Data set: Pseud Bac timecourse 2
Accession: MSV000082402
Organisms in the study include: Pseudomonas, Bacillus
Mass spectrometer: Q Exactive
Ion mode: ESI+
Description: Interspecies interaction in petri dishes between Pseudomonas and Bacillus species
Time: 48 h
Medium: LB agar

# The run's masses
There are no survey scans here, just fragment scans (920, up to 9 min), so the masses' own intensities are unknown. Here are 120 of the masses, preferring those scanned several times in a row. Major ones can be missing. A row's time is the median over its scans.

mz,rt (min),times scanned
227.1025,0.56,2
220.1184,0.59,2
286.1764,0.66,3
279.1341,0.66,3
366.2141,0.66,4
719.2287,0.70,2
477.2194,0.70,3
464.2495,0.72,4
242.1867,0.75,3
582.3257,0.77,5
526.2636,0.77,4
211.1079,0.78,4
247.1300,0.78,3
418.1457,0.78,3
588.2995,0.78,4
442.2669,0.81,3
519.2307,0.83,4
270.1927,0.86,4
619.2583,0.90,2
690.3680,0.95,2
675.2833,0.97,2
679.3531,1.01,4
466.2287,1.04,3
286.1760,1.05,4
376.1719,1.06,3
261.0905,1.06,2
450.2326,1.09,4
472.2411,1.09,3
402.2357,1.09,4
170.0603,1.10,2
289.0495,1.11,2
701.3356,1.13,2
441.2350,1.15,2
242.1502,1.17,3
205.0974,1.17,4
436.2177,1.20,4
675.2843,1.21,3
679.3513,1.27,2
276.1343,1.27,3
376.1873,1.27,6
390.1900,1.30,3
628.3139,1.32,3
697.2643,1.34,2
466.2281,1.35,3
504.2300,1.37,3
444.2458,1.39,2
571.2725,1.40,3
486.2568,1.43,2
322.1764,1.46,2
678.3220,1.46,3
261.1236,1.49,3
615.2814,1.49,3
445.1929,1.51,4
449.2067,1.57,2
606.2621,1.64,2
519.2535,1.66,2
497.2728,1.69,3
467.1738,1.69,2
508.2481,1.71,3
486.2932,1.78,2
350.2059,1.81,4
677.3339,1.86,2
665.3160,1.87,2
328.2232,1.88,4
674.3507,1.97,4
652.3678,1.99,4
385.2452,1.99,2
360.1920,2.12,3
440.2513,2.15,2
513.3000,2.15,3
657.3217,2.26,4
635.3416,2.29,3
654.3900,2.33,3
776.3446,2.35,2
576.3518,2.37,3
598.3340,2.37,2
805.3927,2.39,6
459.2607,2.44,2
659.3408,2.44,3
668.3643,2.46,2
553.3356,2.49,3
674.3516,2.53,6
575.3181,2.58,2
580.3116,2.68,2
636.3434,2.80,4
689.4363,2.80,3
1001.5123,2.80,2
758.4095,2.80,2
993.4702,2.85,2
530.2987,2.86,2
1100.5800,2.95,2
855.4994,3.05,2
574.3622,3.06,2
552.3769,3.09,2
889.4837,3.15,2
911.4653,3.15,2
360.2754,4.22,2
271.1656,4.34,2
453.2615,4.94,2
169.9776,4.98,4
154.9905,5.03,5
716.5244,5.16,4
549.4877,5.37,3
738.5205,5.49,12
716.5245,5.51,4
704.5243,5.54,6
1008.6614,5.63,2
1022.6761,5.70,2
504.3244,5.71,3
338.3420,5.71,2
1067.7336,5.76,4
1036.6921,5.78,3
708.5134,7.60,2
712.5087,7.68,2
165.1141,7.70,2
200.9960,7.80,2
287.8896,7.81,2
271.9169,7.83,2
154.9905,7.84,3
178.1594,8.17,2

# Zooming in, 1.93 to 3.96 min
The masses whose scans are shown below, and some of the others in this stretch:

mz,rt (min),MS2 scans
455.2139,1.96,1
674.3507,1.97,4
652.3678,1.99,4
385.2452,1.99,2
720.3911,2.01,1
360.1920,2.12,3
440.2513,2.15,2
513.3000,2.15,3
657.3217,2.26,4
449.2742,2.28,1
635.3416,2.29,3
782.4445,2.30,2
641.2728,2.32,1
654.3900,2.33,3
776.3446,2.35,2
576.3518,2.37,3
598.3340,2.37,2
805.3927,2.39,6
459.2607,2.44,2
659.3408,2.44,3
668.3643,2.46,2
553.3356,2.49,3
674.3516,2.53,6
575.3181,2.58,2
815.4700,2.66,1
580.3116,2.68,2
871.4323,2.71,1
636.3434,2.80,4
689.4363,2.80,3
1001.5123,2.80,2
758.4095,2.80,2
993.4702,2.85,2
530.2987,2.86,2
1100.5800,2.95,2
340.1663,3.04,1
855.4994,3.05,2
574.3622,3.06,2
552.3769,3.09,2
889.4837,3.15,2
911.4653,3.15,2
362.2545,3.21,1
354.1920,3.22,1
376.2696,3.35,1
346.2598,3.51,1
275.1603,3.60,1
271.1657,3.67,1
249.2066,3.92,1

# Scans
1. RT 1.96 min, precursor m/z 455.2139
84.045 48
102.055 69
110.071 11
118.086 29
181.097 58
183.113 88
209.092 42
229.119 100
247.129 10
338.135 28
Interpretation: Ion formula C20H31N4O8+; adduct and structure open. Estimated probability 0.93.
Peak assignments: 338.135: C15H20N3O6+; 247.129: C10H19N2O5+; 229.119: C10H17N2O4+; 209.092: C10H13N2O3+; 183.113: C9H15N2O2+; 181.097: C9H13N2O2+; 118.086: C5H12NO2+; 110.071: C5H8N3+; 102.055: C4H8NO2+; 84.045: C4H6NO+

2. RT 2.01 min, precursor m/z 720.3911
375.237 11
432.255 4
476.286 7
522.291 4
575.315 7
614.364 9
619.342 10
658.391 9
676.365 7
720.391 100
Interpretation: Likely formula C32H55N7O10 ([M+Na]+, ion C32H55N7NaO10+). Estimated probability 0.95.
Peak assignments: 720.391: C32H55N7NaO10+ (precursor); 658.391: C31H53N7NaO7+; 619.342: C28H48N6NaO8+; 575.315: C26H44N6NaO7+

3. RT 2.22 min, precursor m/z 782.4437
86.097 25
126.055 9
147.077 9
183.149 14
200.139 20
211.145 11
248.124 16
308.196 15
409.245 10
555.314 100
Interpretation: Likely formula C35H59N9O11 ([M+H]+, ion C35H60N9O11+). Estimated probability 0.98.
Ranked candidates for C35H59N9O11 [M+H]+: CCC(C)C(NC(=O)C(N)CC(N)=O)C(=O)N1CCCC1C(=O)N1CCCC1C(=O)NC(CC(C)C)C(=O)NC(C(=O)NC(CCC(N)=O)C(=O)O)C(C)O: 43%; something else: 57%
Peak assignments: 308.196: C16H26N3O3+; 211.145: C11H19N2O2+; 200.139: C9H18N3O2+; 183.149: C10H19N2O+; 147.077: C5H11N2O3+; 126.055: C6H8NO2+; 86.097: C5H12N+

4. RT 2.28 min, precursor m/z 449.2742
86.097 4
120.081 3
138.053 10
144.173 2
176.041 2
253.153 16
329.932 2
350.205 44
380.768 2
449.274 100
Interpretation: Likely formula C21H38N4O5 ([M+Na]+, ion C21H38N4NaO5+). Estimated probability 0.97.
Ranked candidates for C21H38N4O5 [M+Na]+: CCC(C)C(NC(=O)C(N)C(C)C)C(=O)N1CCCC1C(=O)NC(C(=O)O)C(C)C (in silico): 6%; CCC(C)C(N)C(=O)NC(C(=O)N1CCCC1C(=O)NC(C(=O)O)C(C)C)C(C)C (in silico): 4%; CC(C)CC(NC(=O)C(N)C(C)C)C(=O)N1CCCC1C(=O)NC(C(=O)O)C(C)C: 4%; something else: 86%
Peak assignments: 449.274: C21H38N4NaO5+ (precursor); 350.205: C16H29N3NaO4+; 253.153: C11H22N2NaO3+; 138.053: C5H9NNaO2+; 120.081: C8H10N+; 86.097: C5H12N+

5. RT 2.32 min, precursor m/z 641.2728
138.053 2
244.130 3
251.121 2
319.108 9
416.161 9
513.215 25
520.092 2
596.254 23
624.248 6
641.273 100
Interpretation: Likely formula C29H42N6O7S ([M+Na]+, ion C29H42N6NaO7S+). Estimated probability 0.91. Likely class: Polypeptides. This ion alone may not settle the call.
Peak assignments: 641.273: C29H42N6NaO7S+ (precursor); 624.248: C29H39N5NaO7S+; 596.254: C28H39N5NaO6S+; 251.121: C13H19N2OS+; 244.130: C10H18N3O4+; 138.053: C5H9NNaO2+

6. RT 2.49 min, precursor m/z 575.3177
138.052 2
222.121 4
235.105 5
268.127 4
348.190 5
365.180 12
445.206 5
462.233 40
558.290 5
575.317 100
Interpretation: Likely formula C26H44N6O7 ([M+Na]+, ion C26H44N6NaO7+). Estimated probability 0.97.
Ranked candidates for C26H44N6O7 [M+Na]+: CCC(C)C(NC(=O)C(N)CC(N)=O)C(=O)N1CCCC1C(=O)N1CCCC1C(=O)NC(CC(C)C)C(=O)O: 43%; CCC(C)C(NC(=O)C1CCCN1C(=O)C1CCCN1C(=O)C(NC(=O)C(N)CC(N)=O)C(C)CC)C(=O)O (in silico): 3%; something else: 54%
Peak assignments: 575.317: C26H44N6NaO7+ (precursor); 558.290: C26H41N5NaO7+; 445.206: C20H30N4NaO6+; 235.105: C10H16N2NaO3+; 222.121: C9H17N3NaO2+; 138.052: C5H9NNaO2+

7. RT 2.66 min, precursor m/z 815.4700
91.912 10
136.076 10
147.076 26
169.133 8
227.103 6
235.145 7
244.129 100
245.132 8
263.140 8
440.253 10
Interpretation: Likely formula C40H62N8O10 ([M+H]+, ion C40H63N8O10+). Estimated probability 0.93.
Peak assignments: 263.140: C14H19N2O3+; 244.129: C10H18N3O4+; 235.145: C13H19N2O2+; 227.103: C10H15N2O4+; 169.133: C9H17N2O+; 147.076: C5H11N2O3+; 136.076: C8H10NO+

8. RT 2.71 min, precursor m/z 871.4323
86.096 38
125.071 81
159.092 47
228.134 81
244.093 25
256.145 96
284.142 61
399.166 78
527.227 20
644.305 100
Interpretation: Likely formula C40H58N10O12 ([M+H]+, ion C40H59N10O12+). Estimated probability 0.97. Likely class: Polypeptides.
Peak assignments: 256.145: C15H18N3O+; 228.134: C10H18N3O3+; 159.092: C10H11N2+; 125.071: C6H9N2O+; 86.096: C5H12N+

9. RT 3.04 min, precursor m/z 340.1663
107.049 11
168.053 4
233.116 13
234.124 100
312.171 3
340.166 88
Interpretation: Likely formula C19H21N3O3 ([M+H]+, ion C19H22N3O3+). Estimated probability 0.80.
Peak assignments: 340.166: C19H22N3O3+ (precursor); 234.124: C12H16N3O2+; 233.116: C12H15N3O2+•; 107.049: C7H7O+

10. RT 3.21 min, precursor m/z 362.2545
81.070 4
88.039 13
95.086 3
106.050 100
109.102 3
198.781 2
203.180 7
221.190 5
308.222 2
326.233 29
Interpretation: Likely formula C18H35NO6 ([M+H]+, ion C18H36NO6+). Estimated probability 0.98.
Peak assignments: 326.233: C18H32NO4+; 221.190: C15H25O+; 203.180: C15H23+; 106.050: C3H8NO3+; 88.039: C3H6NO2+

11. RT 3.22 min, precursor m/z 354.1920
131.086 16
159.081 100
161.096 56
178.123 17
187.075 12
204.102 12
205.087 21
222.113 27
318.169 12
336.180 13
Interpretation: Likely formula C18H27NO6 ([M+H]+, ion C18H28NO6+). Estimated probability 0.76.
Peak assignments: 336.180: C18H26NO5+; 318.169: C18H24NO4+; 222.113: C12H16NO3+; 205.087: C12H13O3+; 204.102: C12H14NO2+; 187.075: C12H11O2+; 178.123: C11H16NO+; 161.096: C11H13O+; 159.081: C11H11O+; 131.086: C10H11+

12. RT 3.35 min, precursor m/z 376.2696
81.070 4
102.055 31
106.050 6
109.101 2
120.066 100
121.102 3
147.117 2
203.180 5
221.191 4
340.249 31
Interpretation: Likely formula C19H37NO6 ([M+H]+, ion C19H38NO6+). Estimated probability 0.96.
Peak assignments: 340.249: C19H34NO4+; 203.180: C15H23+; 120.066: C4H10NO3+; 106.050: C3H8NO3+; 102.055: C4H8NO2+

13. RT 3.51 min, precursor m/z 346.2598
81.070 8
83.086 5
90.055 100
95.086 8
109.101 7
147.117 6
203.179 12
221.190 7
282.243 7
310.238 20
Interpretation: Likely formula C18H35NO5 ([M+H]+, ion C18H36NO5+). Estimated probability 0.97.
Peak assignments: 310.238: C18H32NO3+; 282.243: C17H32NO2+; 221.190: C15H25O+; 203.179: C15H23+; 147.117: C11H15+; 109.101: C8H13+; 95.086: C7H11+; 90.055: C3H8NO2+; 83.086: C6H11+; 81.070: C6H9+

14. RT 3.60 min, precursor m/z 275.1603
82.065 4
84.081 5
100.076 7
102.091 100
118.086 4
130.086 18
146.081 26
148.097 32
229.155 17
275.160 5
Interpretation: Likely formula C12H22N2O5 ([M+H]+, ion C12H23N2O5+). Estimated probability 0.92. Likely class: Carboxylic acids and derivatives.
Peak assignments: 275.160: C12H23N2O5+ (precursor); 229.155: C11H21N2O3+; 148.097: C6H14NO3+; 146.081: C6H12NO3+; 130.086: C6H12NO2+; 118.086: C5H12NO2+; 102.091: C5H12NO+; 100.076: C5H10NO+; 84.081: C5H10N+

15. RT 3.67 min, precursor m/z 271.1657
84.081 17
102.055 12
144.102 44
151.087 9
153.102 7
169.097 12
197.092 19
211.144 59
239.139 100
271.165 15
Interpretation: Likely formula C13H22N2O4 ([M+H]+, ion C13H23N2O4+). Estimated probability 0.91.
Peak assignments: 271.165: C13H23N2O4+ (precursor); 239.139: C12H19N2O3+; 211.144: C11H19N2O2+; 197.092: C9H13N2O3+; 169.097: C8H13N2O2+; 153.102: C8H13N2O+; 151.087: C8H11N2O+; 144.102: C7H14NO2+; 102.055: C4H8NO2+; 84.081: C5H10N+

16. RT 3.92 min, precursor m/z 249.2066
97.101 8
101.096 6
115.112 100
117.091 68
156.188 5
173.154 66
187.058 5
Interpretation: Likely formula C13H28O4 ([M+H]+, ion C13H29O4+). Estimated probability 0.98.
Peak assignments: 173.154: C10H21O2+; 117.091: C6H13O2+; 115.112: C7H15O+; 101.096: C6H13O+; 97.101: C7H13+

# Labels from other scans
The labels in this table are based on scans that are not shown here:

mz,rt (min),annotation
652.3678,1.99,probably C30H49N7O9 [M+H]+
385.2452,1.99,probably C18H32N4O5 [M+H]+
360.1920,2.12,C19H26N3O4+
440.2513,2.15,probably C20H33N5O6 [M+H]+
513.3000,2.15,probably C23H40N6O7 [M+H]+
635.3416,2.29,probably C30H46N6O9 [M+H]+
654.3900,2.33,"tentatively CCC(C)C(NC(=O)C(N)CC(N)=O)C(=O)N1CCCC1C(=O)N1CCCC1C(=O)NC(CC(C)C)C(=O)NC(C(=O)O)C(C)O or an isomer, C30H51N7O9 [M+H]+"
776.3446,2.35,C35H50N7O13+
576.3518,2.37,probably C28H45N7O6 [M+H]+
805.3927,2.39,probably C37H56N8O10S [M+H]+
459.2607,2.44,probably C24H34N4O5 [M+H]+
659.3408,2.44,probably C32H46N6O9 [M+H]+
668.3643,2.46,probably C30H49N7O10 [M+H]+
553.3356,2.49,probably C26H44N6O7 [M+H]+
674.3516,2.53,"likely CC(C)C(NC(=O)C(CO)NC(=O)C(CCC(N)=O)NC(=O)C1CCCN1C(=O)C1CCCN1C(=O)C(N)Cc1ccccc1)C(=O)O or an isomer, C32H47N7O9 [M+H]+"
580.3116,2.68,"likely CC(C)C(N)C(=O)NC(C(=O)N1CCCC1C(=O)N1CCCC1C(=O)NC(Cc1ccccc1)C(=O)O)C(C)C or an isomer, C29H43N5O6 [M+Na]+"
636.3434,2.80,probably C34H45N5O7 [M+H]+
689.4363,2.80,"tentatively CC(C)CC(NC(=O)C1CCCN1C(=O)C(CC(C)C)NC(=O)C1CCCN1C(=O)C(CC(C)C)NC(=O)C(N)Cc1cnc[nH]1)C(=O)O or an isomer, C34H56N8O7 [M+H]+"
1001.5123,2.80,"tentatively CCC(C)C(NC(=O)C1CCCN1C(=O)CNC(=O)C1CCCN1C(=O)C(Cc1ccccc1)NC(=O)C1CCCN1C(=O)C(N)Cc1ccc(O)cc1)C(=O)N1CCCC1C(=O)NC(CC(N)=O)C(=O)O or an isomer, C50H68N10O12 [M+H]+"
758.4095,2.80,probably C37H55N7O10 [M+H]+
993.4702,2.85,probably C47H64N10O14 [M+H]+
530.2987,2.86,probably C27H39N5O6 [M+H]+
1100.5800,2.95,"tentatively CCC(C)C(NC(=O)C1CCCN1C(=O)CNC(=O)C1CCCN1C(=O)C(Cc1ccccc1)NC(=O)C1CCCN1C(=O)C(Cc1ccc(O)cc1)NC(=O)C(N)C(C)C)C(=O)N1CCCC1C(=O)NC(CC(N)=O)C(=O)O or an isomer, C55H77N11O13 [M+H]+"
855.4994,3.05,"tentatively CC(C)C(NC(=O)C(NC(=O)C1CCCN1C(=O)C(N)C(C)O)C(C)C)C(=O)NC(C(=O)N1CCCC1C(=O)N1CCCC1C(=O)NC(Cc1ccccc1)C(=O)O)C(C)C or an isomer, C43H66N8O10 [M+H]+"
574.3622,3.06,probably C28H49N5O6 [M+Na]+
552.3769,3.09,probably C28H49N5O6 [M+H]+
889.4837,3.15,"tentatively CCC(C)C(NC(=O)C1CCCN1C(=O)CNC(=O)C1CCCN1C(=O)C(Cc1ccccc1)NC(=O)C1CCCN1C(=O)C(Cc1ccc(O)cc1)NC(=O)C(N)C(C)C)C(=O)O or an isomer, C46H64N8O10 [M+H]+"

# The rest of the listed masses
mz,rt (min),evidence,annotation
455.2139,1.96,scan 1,C20H31N4O8+
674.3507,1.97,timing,probably [M+Na]+ of the molecule that gives 652.3678 (C30H49N7O9)
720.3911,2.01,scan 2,probably C32H55N7O10 [M+Na]+
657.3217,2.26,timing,probably [M+Na]+ of the molecule that gives 635.3416 (C30H46N6O9)
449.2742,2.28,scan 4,probably C21H38N4O5 [M+Na]+
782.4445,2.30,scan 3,probably C35H59N9O11 [M+H]+
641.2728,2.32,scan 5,probably C29H42N6O7S [M+Na]+
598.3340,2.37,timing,probably [M+Na]+ of the molecule that gives 576.3518 (C28H45N7O6)
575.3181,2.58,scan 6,probably C26H44N6O7 [M+Na]+
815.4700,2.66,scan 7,probably C40H62N8O10 [M+H]+
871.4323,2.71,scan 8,probably C40H58N10O12 [M+H]+
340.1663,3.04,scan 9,probably C19H21N3O3 [M+H]+
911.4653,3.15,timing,probably [M+Na]+ of the molecule that gives 889.4837 (C46H64N8O10)
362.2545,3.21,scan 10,probably C18H35NO6 [M+H]+
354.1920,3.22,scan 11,probably C18H27NO6 [M+H]+
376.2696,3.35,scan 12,probably C19H37NO6 [M+H]+
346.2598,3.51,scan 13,probably C18H35NO5 [M+H]+
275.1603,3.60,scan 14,probably C12H22N2O5 [M+H]+
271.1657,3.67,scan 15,probably C13H22N2O4 [M+H]+
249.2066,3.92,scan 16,probably C13H28O4 [M+H]+

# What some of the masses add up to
- At 1.99 min, 2 masses probably come from one molecule, C30H49N7O9: 652.3678 [M+H]+ and 674.3507 [M+Na]+.
- At 2.29 min, 2 masses probably come from one molecule, C30H46N6O9: 635.3416 [M+H]+ and 657.3217 [M+Na]+.
- At 2.37 min, 2 masses probably come from one molecule, C28H45N7O6: 576.3518 [M+H]+ and 598.3340 [M+Na]+.
- At 3.15 min, 2 masses probably come from one molecule, tentatively CCC(C)C(NC(=O)C1CCCN1C(=O)CNC(=O)C1CCCN1C(=O)C(Cc1ccccc1)NC(=O)C1CCCN1C(=O)C(Cc1ccc(O)cc1)NC(=O)C(N)C(C)C)C(=O)O or an isomer (C46H64N8O10): 889.4837 [M+H]+ and 911.4653 [M+Na]+.